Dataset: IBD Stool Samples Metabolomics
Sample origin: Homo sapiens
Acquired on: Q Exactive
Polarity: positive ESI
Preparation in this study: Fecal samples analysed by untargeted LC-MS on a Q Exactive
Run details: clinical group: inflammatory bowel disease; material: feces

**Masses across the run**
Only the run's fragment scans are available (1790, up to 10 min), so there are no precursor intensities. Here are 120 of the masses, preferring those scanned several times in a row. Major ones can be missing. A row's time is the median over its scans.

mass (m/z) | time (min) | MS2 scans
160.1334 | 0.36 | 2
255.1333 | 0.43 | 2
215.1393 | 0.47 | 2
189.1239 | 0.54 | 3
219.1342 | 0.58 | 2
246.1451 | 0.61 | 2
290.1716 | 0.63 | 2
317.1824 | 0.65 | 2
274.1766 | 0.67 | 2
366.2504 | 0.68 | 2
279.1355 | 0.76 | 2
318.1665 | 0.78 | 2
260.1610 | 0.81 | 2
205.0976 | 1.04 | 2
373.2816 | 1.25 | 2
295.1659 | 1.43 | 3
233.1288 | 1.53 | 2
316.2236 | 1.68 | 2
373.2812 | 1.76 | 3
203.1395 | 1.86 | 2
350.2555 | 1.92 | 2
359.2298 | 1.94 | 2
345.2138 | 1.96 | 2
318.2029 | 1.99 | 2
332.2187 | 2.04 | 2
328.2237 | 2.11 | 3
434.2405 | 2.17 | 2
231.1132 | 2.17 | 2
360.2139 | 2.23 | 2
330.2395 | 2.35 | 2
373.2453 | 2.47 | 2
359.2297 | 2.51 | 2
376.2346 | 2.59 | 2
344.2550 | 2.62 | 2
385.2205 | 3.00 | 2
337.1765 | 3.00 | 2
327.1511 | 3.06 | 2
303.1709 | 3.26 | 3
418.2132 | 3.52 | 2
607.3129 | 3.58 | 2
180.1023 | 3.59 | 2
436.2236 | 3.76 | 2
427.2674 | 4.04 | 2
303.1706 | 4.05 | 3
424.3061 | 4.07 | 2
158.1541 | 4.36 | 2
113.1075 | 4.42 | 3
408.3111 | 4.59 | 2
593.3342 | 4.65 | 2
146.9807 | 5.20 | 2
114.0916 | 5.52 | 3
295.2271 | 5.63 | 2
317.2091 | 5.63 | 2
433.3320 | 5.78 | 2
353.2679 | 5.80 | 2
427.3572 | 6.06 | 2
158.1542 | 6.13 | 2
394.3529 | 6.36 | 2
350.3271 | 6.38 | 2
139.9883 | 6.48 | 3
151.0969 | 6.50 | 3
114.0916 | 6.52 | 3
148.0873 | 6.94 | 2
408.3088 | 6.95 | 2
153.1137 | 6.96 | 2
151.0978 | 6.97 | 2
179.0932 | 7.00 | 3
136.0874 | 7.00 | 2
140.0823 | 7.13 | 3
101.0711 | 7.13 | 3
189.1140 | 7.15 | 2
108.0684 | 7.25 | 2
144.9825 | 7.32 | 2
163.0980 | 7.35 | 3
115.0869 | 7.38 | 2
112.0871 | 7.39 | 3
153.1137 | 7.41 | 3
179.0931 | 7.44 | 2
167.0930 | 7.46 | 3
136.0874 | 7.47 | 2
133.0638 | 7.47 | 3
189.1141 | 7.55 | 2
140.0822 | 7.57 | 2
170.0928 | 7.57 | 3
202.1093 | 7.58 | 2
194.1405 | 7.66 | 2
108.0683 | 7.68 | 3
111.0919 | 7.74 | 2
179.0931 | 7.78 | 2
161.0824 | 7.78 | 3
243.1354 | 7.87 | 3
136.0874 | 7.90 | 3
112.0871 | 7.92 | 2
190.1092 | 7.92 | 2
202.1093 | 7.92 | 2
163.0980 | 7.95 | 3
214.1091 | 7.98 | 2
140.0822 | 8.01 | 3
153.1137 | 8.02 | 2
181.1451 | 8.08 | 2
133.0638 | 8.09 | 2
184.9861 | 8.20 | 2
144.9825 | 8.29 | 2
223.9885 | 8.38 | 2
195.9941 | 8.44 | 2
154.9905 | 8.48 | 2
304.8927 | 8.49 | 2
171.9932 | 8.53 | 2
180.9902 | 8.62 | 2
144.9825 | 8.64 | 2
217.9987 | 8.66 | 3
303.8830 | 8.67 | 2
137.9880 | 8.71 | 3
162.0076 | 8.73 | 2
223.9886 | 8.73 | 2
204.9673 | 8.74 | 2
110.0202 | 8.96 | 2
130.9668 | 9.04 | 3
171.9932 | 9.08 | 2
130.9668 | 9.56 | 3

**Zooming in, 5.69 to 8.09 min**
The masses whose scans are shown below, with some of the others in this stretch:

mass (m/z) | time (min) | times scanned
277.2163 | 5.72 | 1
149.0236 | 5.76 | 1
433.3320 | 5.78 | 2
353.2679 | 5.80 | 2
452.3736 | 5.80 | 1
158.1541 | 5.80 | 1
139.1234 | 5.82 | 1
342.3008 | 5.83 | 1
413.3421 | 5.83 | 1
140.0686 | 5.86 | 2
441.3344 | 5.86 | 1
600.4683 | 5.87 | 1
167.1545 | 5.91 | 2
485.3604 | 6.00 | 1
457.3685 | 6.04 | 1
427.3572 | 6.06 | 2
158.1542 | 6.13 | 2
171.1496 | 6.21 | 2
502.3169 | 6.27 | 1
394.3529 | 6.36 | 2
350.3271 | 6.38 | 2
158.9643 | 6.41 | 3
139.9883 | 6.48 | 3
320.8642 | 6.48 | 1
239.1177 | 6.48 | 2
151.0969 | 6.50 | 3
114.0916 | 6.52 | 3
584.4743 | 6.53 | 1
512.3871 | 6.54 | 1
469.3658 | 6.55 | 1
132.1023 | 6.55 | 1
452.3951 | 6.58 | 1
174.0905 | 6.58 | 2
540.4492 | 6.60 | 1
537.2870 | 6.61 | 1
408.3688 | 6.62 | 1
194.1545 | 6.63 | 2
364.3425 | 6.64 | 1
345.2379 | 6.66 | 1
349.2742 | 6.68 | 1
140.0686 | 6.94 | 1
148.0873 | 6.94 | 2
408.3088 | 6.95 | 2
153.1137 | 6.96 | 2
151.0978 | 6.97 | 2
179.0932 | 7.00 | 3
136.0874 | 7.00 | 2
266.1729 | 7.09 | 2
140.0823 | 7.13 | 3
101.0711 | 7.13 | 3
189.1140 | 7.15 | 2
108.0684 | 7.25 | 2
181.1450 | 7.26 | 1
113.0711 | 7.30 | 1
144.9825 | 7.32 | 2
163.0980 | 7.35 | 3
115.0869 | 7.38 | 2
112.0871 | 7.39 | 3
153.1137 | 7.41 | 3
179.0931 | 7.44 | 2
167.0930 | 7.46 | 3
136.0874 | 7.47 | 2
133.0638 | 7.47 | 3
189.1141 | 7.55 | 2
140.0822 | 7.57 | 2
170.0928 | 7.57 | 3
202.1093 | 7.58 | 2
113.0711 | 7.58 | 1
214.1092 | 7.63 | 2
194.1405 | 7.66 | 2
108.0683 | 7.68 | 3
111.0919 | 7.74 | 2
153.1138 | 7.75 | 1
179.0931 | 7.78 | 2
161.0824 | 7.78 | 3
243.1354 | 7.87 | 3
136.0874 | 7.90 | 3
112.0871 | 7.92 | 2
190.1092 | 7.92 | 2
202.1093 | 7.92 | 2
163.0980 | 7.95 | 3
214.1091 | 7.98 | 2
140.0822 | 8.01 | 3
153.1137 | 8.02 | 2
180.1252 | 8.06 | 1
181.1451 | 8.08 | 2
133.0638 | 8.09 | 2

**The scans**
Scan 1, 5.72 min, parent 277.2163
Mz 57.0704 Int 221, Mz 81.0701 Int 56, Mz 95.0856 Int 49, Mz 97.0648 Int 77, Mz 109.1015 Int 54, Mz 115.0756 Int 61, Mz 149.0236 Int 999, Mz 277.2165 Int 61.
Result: Ion formula C18H29O2+; adduct and structure open. Much of the strong signal is not assigned to this ion.

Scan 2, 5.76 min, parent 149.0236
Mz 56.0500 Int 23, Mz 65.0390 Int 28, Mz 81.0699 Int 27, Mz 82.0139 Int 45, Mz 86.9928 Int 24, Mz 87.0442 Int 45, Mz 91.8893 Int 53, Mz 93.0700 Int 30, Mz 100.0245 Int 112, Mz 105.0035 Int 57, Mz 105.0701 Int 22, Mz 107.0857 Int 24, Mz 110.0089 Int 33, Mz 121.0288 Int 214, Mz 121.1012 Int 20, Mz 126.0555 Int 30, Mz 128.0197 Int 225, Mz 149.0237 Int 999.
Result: Ion formula C8H5O3+; adduct and structure open. This scan alone may not settle the call.

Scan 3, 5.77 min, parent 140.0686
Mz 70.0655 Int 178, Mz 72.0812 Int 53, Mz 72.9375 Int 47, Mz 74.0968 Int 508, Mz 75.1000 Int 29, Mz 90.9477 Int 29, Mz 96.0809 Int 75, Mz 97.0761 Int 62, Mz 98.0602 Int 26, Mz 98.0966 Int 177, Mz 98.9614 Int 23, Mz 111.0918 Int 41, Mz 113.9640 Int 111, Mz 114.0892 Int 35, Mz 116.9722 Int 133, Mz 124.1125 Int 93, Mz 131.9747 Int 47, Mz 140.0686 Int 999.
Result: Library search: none. Formula: undetermined. Fragments with one fitting formula: 98.0602 C5H8NO+, 72.0812 C4H10N+, 70.0655 C4H8N+.

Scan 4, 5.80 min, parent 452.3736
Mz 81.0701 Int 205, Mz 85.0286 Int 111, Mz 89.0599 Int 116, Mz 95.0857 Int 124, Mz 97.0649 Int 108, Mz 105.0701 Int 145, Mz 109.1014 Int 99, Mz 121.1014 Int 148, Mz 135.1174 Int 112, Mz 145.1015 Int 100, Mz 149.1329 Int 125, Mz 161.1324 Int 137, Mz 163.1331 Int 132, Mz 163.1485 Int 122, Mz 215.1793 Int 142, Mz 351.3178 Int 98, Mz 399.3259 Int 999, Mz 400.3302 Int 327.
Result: Ion C27H50NO4+, likely [M+NH4]+ of C27H46O4; structure open. (p = 0.84). Class: Steroids and steroid derivatives.
Chance of each structure for C27H46O4 [M+NH4]+:
- 3beta,7beta-Dihydroxy-5beta-cholestan-26-oic acid, CC(CCCC(C)C1CCC2C3C(O)CC4CC(O)CCC4(C)C3CCC12C)C(=O)O, p=32%
- 3beta,12alpha-Dihydroxy-5beta-cholestan-26-oic acid, CC(CCCC(C)C1CCC2C3CCC4CC(O)CCC4(C)C3CC(O)C12C)C(=O)O, p=5%
- CC(CCCC(C)C1CCC2C3CCC4CC(O)(O)CCC4(C)C3CCC12C)C(=O)O, p=3%
- not listed, p=60%
Peaks:
- 81.0701: C6H9+
- 85.0286: C4H5O2+
- 95.0857: C7H11+
- 97.0649: C6H9O+
- 105.0701: C8H9+
- 109.1014: C8H13+
- 121.1014: C9H13+
- 135.1174: C10H15+
- 145.1015: C11H13+
- 149.1329: C11H17+
- 161.1324: C12H17+
- 163.1331: C8H19O3+
- 163.1485: C12H19+
- 215.1793: C16H23+
- 399.3259: C27H43O2+ (loss of 2 H2O + NH3)

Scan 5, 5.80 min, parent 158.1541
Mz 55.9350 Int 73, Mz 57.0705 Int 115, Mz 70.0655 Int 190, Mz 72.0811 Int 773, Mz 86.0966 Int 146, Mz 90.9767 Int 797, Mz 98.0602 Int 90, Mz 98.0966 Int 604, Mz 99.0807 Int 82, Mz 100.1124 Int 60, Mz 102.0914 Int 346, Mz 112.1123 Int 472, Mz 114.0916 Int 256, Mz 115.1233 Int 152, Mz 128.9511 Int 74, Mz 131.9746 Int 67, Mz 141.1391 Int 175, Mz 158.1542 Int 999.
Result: Ion C9H20NO+, likely [M+H]+ of C9H19NO; structure open. (p = 0.89).
Peaks:
- 57.0705: C4H9+
- 70.0655: C4H8N+ (loss of C5H12O)
- 72.0811: C4H10N+ (loss of C5H10O)
- 86.0966: C5H12N+ (loss of C4H8O)
- 98.0966: C6H12N+ (loss of C3H8O)
- 99.0807: C6H11O+ (loss of C3H9N)
- 100.1124: C6H14N+ (loss of C3H6O)
- 102.0914: C5H12NO+ (loss of C4H8)
- 112.1123: C7H14N+ (loss of C2H6O)
- 114.0916: C6H12NO+ (loss of C3H8)
- 158.1542: C9H20NO+ (precursor)

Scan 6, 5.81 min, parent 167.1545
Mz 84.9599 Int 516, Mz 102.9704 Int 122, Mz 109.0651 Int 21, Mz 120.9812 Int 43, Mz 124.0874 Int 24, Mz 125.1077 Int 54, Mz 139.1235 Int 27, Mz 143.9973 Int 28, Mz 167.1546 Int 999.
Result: Ion formula probably C10H19N2+. The call may need more than this one scan.

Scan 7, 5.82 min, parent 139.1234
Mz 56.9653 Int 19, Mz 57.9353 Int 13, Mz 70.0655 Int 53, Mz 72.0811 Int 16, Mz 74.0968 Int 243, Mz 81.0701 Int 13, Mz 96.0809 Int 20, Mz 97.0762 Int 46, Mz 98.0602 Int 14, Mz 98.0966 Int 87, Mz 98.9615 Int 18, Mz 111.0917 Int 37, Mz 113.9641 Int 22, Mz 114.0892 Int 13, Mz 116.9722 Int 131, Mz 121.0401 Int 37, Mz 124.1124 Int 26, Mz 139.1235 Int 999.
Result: Ion formula probably C8H15N2+. This scan alone may not settle the call. (p = 0.72).
Peaks:
- 70.0655: C4H8N+ (loss of C4H7N)
- 72.0811: C4H10N+ (loss of C4H5N)
- 74.0968: C4H12N+ (loss of C4H3N)
- 81.0701: C6H9+ (loss of C2H6N2)
- 96.0809: C6H10N+ (loss of C2H5N)
- 97.0762: C5H9N2+ (loss of C3H6)
- 98.0966: C6H12N+ (loss of C2H3N)
- 111.0917: C6H11N2+ (loss of C2H4)
- 139.1235: C8H15N2+ (precursor)

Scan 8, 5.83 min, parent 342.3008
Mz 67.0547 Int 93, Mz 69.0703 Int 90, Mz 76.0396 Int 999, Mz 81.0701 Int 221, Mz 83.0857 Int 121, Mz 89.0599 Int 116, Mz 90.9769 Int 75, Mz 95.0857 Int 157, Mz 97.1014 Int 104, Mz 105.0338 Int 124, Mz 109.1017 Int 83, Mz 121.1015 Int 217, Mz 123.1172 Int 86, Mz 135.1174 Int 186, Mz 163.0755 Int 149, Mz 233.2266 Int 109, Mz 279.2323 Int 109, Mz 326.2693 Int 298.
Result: Tentatively N-octadecanoyl-glycine, CCCCCCCCCCCCCCCCCC(=O)NCC(=O)O or a related isomer (C20H39NO3, [M+H]+). (p = 0.68). Class: Carboxylic acids and derivatives.
Peaks:
- 67.0547: C5H7+
- 69.0703: C5H9+
- 76.0396: C2H6NO2+
- 81.0701: C6H9+
- 83.0857: C6H11+
- 95.0857: C7H11+
- 97.1014: C7H13+
- 105.0338: C7H5O+
- 109.1017: C8H13+
- 121.1015: C9H13+
- 123.1172: C9H15+
- 135.1174: C10H15+
- 233.2266: C17H29+
- 279.2323: C18H31O2+
- 326.2693: C19H36NO3+ (loss of CH4)

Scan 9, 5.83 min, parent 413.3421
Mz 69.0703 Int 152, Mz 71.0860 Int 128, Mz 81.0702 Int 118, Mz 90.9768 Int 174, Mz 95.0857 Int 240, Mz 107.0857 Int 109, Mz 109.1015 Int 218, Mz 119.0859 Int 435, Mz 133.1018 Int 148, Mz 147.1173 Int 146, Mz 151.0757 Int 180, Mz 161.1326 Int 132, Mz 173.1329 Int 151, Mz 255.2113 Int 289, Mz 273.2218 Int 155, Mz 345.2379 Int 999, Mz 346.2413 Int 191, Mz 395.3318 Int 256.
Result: Ion formula C28H45O2+; adduct and structure open. (p = 1.00).
Chance of each structure for C28H44O2 [M+H]+:
- 1alpha-hydroxyvitamin D2, C=C1C(=CC=C2CCCC3(C)C2CCC3C(C)C=CC(C)C(C)C)CC(O)CC1O, p=27%
- 25-hydroxyvitamin D2, C=C1CCC(O)CC1=CC=C1CCCC2(C)C1CCC2C(C)C=CC(C)C(C)(C)O, p=7%
- 24-hydroxyvitamin D2, C=C1CCC(O)CC1=CC=C1CCCC2(C)C1CCC2C(C)C=CC(C)(O)C(C)C, p=4%
- not listed, p=62%
Peaks:
- 69.0703: C5H9+
- 71.0860: C5H11+
- 81.0702: C6H9+
- 95.0857: C7H11+
- 107.0857: C8H11+
- 109.1015: C8H13+
- 119.0859: C9H11+
- 133.1018: C10H13+
- 147.1173: C11H15+
- 151.0757: C9H11O2+
- 161.1326: C12H17+
- 173.1329: C13H17+
- 255.2113: C19H27+
- 273.2218: C19H29O+
- 395.3318: C28H43O+ (loss of H2O)

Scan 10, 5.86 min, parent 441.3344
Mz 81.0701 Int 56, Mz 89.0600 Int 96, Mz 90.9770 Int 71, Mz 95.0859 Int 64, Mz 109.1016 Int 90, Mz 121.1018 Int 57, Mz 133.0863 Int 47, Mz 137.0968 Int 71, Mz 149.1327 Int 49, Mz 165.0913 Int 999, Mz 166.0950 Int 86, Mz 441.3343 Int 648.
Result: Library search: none. Tentative formulas, best first: C24H50KO4+, score 0.12; C27H46NaO3+, score 0.09. Fragments with one fitting formula: 165.0913 C10H13O2+, 137.0968 C9H13O+, 121.1018 C9H13+, 109.1016 C8H13+, 95.0859 C7H11+, 89.0600 C4H9O2+, 81.0701 C6H9+.

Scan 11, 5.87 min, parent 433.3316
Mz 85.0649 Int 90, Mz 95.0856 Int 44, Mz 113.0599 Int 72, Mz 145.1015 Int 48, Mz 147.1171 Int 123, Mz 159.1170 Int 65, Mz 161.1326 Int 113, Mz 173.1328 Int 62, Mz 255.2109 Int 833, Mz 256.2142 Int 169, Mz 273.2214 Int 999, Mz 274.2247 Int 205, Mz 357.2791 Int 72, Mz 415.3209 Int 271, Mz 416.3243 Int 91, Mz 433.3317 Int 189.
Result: Tentatively Barbourgenin, CC1C2C(CC3C4CCC5CC(O)CCC5(C)C4CCC32C)OC12CCC(CO)CO2 or a related isomer (C27H44O4, [M+H]+). (p = 0.50).
Peaks:
- 85.0649: C5H9O+
- 95.0856: C7H11+
- 113.0599: C6H9O2+
- 145.1015: C11H13+
- 147.1171: C11H15+
- 159.1170: C12H15+
- 161.1326: C12H17+
- 173.1328: C13H17+
- 255.2109: C19H27+
- 273.2214: C19H29O+
- 357.2791: C24H37O2+ (loss of C3H8O2)
- 415.3209: C27H43O3+ (loss of H2O)
- 433.3317: C27H45O4+ (precursor)

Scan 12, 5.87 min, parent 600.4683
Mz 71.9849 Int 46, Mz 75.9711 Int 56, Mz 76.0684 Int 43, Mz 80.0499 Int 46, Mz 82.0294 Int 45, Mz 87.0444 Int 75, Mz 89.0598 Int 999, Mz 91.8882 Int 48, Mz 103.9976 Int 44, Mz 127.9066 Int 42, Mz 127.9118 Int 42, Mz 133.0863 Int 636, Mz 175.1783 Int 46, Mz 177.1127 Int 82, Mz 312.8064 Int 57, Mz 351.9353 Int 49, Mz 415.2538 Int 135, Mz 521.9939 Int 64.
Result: [M+NH4]+ of C30H62O10; probably Polidocanol, CCCCCCCCCCCCOCCOCCOCCOCCOCCOCCOCCOCCOCCO or a near isomer. (p = 0.84). Class: Organooxygen compounds.
Peaks:
- 87.0444: C4H7O2+
- 89.0598: C4H9O2+
- 133.0863: C6H13O3+
- 177.1127: C8H17O4+
- 415.2538: C18H39O10+

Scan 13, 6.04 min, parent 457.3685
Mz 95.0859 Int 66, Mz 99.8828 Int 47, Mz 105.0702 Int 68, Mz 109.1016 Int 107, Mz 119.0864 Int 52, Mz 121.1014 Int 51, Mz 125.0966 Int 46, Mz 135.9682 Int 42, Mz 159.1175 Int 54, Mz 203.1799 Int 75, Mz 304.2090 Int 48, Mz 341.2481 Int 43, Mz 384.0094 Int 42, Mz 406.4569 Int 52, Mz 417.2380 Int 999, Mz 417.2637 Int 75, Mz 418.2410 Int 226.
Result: Ion C30H49O3+, likely [M+H]+ of C30H48O3; structure open. Much of the strong signal is not assigned to this ion.

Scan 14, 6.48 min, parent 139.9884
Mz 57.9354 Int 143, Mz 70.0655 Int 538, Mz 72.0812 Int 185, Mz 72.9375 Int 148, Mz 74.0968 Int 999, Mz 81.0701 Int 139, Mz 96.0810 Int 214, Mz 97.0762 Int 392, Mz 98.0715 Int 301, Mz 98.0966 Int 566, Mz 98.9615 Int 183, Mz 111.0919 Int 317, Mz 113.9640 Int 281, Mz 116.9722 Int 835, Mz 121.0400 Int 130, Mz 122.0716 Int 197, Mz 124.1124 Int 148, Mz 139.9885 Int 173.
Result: Reads as inorganic or metal-containing ion. This scan alone may not settle the call. (p = 0.78)

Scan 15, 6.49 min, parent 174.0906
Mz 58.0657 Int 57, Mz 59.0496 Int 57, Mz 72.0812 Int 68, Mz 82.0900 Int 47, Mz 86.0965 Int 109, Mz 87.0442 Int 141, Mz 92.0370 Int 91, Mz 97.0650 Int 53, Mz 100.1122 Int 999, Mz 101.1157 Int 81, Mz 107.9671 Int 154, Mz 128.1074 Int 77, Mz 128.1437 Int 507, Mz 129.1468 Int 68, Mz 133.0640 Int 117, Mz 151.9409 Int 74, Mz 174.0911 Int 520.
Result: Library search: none. Formula: undetermined. Fragments with one fitting formula: 100.1122 C6H14N+, 97.0650 C6H9O+, 86.0965 C5H12N+, 72.0812 C4H10N+, 59.0496 C3H7O+, 58.0657 C3H8N+.

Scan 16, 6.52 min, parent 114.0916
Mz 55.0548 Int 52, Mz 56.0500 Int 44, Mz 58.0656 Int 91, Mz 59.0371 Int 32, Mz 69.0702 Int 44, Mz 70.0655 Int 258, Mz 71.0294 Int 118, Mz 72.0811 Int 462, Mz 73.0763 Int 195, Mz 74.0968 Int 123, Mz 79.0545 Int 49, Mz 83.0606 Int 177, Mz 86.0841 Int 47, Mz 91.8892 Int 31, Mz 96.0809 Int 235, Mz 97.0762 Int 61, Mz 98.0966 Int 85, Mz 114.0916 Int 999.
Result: Ion C6H12NO+, likely [M+H]+ of C6H11NO; structure open. (p = 0.75).
Peaks:
- 55.0548: C4H7+ (loss of C2H5NO)
- 56.0500: C3H6N+ (loss of C3H6O)
- 58.0656: C3H8N+ (loss of C3H4O)
- 69.0702: C5H9+ (loss of CH3NO)
- 70.0655: C4H8N+ (loss of C2H4O)
- 72.0811: C4H10N+ (loss of C2H2O)
- 79.0545: C6H7+ (loss of H2O + NH3)
- 96.0809: C6H10N+ (loss of H2O)
- 114.0916: C6H12NO+ (precursor)

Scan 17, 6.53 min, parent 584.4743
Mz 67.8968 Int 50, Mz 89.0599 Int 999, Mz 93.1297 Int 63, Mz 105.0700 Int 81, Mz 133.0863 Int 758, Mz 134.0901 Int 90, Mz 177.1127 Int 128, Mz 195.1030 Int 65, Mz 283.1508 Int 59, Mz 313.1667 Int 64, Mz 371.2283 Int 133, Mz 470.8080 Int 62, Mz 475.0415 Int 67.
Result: Tentatively CCCCCCCCCCCCCCOCCOCCOCCOCCOCCOCCOCCOCCO or a related isomer (C30H62O9, [M+NH4]+). (p = 0.59). Class: Organooxygen compounds.
Peaks:
- 89.0599: C4H9O2+
- 105.0700: C8H9+
- 133.0863: C6H13O3+
- 177.1127: C8H17O4+
- 195.1030: C11H15O3+
- 371.2283: C16H35O9+

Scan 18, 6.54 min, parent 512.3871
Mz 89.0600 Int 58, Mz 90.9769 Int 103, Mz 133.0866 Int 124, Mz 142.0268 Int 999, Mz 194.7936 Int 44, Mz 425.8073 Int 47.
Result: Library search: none. Tentative formulas, best first: C29H55NO4P+, score 0.83. Top candidate: [M+H]+ of C29H54NO4P. Fragments with one fitting formula: 133.0866 C6H13O3+, 89.0600 C4H9O2+.

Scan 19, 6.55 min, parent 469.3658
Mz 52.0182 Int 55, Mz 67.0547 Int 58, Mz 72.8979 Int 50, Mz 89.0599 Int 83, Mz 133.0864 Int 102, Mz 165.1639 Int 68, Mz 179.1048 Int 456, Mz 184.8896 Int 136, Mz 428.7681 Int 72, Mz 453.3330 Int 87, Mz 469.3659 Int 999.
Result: Ion C29H50NaO3+, likely [M+Na]+ of C29H50O3; structure open. (p = 0.70).
Peaks:
- 67.0547: C5H7+
- 165.1639: C12H21+
- 179.1048: C9H16NaO2+
- 469.3659: C29H50NaO3+ (precursor)

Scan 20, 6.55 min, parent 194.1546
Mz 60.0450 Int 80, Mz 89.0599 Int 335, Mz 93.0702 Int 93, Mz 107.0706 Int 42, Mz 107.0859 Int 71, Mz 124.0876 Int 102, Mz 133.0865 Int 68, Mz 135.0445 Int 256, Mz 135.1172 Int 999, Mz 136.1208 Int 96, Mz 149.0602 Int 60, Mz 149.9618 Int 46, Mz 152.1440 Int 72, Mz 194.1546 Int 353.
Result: Ion formula probably C12H20NO+. The call may need more than this one scan. (p = 0.73).
Peaks:
- 60.0450: C2H6NO+
- 93.0702: C7H9+
- 107.0859: C8H11+ (loss of C4H9NO)
- 135.1172: C10H15+ (loss of C2H5NO)
- 152.1440: C10H18N+ (loss of C2H2O)
- 194.1546: C12H20NO+ (precursor)

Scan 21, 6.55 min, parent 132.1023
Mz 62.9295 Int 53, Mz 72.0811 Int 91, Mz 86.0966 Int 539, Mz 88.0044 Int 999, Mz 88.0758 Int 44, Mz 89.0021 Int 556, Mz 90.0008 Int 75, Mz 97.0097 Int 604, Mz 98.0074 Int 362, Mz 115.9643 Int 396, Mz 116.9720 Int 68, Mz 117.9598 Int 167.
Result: Ion formula C6H14NO2+; adduct and structure open. Much of the strong signal is not assigned to this ion.

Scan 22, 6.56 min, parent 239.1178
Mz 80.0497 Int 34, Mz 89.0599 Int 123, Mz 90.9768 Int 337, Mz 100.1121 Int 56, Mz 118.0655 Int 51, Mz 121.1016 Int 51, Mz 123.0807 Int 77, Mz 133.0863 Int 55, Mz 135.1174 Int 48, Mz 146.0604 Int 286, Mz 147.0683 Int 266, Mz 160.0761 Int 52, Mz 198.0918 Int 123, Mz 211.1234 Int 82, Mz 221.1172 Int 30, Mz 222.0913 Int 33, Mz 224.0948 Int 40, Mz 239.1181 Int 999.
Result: Ion formula probably C15H15N2O+. The call may need more than this one scan. (p = 0.84).
Peaks:
- 80.0497: C5H6N+
- 118.0655: C8H8N+
- 123.0807: C8H11O+
- 146.0604: C9H8NO+ (loss of C6H7N)
- 147.0683: C9H9NO+•
- 160.0761: C10H10NO+ (loss of C5H5N)
- 198.0918: C13H12NO+ (loss of C2H3N)
- 211.1234: C14H15N2+ (loss of CO)
- 222.0913: C15H12NO+ (loss of NH3)
- 224.0948: C14H12N2O+•
- 239.1181: C15H15N2O+ (precursor)

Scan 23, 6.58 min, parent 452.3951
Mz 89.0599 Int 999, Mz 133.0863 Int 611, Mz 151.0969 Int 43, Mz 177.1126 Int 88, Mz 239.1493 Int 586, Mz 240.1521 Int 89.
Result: [M+NH4]+ of C24H50O6; probably CCCCCCCCCCCCCCOCCOCCOCCOCCOCCO or a near isomer. (p = 0.74). Class: Organooxygen compounds.
Peaks:
- 151.0969: C6H15O4+
- 239.1493: C10H23O6+

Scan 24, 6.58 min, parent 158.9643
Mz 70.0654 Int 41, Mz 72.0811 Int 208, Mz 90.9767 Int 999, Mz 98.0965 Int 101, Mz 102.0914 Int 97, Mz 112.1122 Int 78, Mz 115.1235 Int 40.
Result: Reads as salt cluster ion. This scan alone may not settle the call. (p = 0.78)

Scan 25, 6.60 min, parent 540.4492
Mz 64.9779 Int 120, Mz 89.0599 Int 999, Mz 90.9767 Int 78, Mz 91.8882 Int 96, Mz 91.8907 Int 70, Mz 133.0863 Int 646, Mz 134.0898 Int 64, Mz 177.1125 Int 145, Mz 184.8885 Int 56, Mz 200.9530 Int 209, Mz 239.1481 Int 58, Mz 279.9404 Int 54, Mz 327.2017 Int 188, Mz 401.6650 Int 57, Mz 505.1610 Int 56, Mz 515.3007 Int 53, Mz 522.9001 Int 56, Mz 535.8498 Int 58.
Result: Ion C28H62NO8+, likely [M+NH4]+ of C28H58O8; structure open. This scan alone may not settle the call. (p = 0.76).
Chance of each structure for C28H58O8 [M+NH4]+:
- CCCCCCCCCCCCCCOCCOCCOCCOCCOCCOCCOCCO, p=43%
- not listed, p=57%
Peaks:
- 327.2017: C14H31O8+

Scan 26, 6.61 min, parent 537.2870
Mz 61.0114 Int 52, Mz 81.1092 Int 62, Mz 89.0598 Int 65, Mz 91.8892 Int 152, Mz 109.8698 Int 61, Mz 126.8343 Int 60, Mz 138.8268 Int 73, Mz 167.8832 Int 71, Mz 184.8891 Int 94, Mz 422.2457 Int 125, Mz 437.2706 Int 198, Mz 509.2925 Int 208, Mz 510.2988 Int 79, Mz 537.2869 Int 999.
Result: Ion formula probably C33H37N4O3+. This scan alone may not settle the call.

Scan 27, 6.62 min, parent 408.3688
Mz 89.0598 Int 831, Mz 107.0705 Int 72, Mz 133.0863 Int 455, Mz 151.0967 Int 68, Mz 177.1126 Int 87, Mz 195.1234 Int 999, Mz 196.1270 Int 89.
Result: Tentatively 2-[2-[2-(2-tetradecoxyethoxy)ethoxy]ethoxy]ethanol, CCCCCCCCCCCCCCOCCOCCOCCOCCO or a related isomer (C22H46O5, [M+NH4]+). (p = 0.64). Class: Organooxygen compounds.
Peaks:
- 107.0705: C4H11O3+
- 151.0967: C6H15O4+
- 195.1234: C8H19O5+

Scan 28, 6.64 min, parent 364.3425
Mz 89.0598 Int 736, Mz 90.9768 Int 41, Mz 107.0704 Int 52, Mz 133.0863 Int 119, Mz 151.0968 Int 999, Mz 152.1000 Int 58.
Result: Tentatively 2-[2-(2-tetradecoxyethoxy)ethoxy]ethanol, CCCCCCCCCCCCCCOCCOCCOCCO or a related isomer (C20H42O4, [M+NH4]+). (p = 0.52). Class: Organooxygen compounds.
Peaks:
- 107.0704: C4H11O3+
- 151.0968: C6H15O4+

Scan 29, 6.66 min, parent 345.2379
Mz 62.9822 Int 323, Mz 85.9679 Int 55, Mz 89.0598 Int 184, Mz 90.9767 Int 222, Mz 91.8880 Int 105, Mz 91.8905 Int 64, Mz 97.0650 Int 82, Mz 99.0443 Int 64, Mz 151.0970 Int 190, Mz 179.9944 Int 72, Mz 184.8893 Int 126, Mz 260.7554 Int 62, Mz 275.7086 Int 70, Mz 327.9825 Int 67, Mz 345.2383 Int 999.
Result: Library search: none. Formula: undetermined. Fragments with one fitting formula: 151.0970 C6H15O4+, 99.0443 C5H7O2+, 97.0650 C6H9O+, 89.0598 C4H9O2+.

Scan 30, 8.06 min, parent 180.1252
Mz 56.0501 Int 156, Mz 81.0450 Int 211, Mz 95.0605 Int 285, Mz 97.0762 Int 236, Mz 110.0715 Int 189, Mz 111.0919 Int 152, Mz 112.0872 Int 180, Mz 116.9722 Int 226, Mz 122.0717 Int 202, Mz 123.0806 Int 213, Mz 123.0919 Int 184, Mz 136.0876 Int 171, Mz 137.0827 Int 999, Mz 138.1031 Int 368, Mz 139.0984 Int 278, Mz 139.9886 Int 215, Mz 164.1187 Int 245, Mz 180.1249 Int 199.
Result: Ion formula probably C8H14N5+. (p = 0.58).
Peaks:
- 56.0501: C3H6N+
- 81.0450: C4H5N2+ (loss of C4H9N3)
- 95.0605: C5H7N2+ (loss of C3H7N3)
- 97.0762: C5H9N2+ (loss of C3H5N3)
- 110.0715: C5H8N3+ (loss of C3H6N2)
- 111.0919: C6H11N2+ (loss of C2H3N3)
- 112.0872: C5H10N3+ (loss of C3H4N2)
- 122.0717: C6H8N3+ (loss of C2H6N2)
- 123.0919: C7H11N2+ (loss of CH3N3)
- 136.0876: C7H10N3+ (loss of CH4N2)
- 137.0827: C6H9N4+ (loss of C2H5N)
- 138.1031: C7H12N3+ (loss of CH2N2)
- 139.0984: C6H11N4+ (loss of C2H3N)
- 180.1249: C8H14N5+ (precursor)

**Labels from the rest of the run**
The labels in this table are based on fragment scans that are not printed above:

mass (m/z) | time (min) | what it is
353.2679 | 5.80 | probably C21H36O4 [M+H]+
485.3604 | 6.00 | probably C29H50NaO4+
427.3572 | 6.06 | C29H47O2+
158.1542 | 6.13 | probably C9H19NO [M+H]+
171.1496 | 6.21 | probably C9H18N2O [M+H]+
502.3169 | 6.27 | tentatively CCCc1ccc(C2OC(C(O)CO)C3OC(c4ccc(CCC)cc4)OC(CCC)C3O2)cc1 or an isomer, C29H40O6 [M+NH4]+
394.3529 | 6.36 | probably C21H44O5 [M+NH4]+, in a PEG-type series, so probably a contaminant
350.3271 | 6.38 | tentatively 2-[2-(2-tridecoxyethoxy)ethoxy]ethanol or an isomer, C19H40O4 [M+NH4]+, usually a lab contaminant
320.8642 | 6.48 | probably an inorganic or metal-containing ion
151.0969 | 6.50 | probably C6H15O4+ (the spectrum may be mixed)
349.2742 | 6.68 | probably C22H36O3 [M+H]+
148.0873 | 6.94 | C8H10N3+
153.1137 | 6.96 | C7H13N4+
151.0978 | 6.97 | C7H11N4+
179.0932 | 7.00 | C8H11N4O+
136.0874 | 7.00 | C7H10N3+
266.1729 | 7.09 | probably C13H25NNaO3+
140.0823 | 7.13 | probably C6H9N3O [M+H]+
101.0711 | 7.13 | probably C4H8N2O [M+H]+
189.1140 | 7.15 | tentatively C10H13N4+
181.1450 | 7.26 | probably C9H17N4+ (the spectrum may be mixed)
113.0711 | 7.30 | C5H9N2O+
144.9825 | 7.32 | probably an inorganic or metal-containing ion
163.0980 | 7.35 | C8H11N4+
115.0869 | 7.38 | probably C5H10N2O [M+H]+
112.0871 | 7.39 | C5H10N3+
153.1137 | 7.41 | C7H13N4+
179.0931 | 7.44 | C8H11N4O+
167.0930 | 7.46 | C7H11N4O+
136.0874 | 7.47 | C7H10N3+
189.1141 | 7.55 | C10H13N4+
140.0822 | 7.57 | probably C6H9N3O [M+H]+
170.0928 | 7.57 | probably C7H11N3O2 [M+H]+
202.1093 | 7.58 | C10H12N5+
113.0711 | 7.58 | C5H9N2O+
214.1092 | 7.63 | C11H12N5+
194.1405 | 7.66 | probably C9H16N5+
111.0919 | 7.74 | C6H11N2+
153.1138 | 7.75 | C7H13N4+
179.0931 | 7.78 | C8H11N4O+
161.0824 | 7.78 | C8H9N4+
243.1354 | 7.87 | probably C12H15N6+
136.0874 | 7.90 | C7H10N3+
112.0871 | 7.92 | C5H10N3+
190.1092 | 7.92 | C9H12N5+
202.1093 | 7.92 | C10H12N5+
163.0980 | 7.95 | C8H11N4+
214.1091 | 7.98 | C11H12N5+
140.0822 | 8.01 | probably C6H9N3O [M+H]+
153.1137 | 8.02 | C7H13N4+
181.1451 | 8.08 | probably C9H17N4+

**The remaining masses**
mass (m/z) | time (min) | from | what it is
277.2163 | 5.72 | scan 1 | probably C18H29O2+ (the spectrum may be mixed)
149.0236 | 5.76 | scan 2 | probably C8H5O3+
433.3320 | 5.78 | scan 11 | tentatively Barbourgenin or an isomer, C27H44O4 [M+H]+
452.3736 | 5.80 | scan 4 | probably C27H46O4 [M+NH4]+
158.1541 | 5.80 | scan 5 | probably C9H19NO [M+H]+
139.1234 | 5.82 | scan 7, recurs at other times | tentatively C8H15N2+ (perhaps background, or a peak's tail)
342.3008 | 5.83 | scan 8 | tentatively N-octadecanoyl-glycine or an isomer, C20H39NO3 [M+H]+
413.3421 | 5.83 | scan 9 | C28H45O2+
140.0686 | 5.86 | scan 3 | not assigned
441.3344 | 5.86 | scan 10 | not assigned
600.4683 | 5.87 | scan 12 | likely Polidocanol or an isomer, C30H62O10 [M+NH4]+, usually a lab contaminant
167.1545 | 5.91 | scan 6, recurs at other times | tentatively C10H19N2+ (perhaps background, or a peak's tail)
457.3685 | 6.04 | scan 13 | probably C30H48O3 [M+H]+ (the spectrum may be mixed)
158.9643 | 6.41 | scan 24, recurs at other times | probably a salt cluster ion (perhaps background, or a peak's tail)
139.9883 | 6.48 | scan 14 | probably an inorganic or metal-containing ion
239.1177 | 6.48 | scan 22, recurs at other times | tentatively C15H15N2O+ (perhaps background, or a peak's tail)
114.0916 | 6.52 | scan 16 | probably C6H11NO [M+H]+
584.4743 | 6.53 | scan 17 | tentatively CCCCCCCCCCCCCCOCCOCCOCCOCCOCCOCCOCCOCCO or an isomer, C30H62O9 [M+NH4]+, usually a lab contaminant
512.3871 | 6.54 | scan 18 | not assigned
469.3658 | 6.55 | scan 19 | probably C29H50O3 [M+Na]+
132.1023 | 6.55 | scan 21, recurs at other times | probably C6H14NO2+ (the spectrum may be mixed) (perhaps background, or a peak's tail)
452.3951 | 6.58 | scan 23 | likely CCCCCCCCCCCCCCOCCOCCOCCOCCOCCO or an isomer, C24H50O6 [M+NH4]+, usually a lab contaminant
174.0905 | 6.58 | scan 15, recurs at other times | not assigned (perhaps background, or a peak's tail)
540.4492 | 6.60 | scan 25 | probably C28H58O8 [M+NH4]+, in a PEG-type series, so probably a contaminant
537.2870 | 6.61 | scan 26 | tentatively C33H37N4O3+
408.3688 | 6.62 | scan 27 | tentatively 2-[2-[2-(2-tetradecoxyethoxy)ethoxy]ethoxy]ethanol or an isomer, C22H46O5 [M+NH4]+, usually a lab contaminant
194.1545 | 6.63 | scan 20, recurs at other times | tentatively C12H20NO+ (perhaps background, or a peak's tail)
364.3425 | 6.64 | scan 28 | tentatively 2-[2-(2-tetradecoxyethoxy)ethoxy]ethanol or an isomer, C20H42O4 [M+NH4]+, usually a lab contaminant
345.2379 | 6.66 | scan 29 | not assigned
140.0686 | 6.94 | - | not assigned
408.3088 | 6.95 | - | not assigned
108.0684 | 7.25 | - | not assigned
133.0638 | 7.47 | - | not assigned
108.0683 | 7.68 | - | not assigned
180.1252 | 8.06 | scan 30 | tentatively C8H14N5+
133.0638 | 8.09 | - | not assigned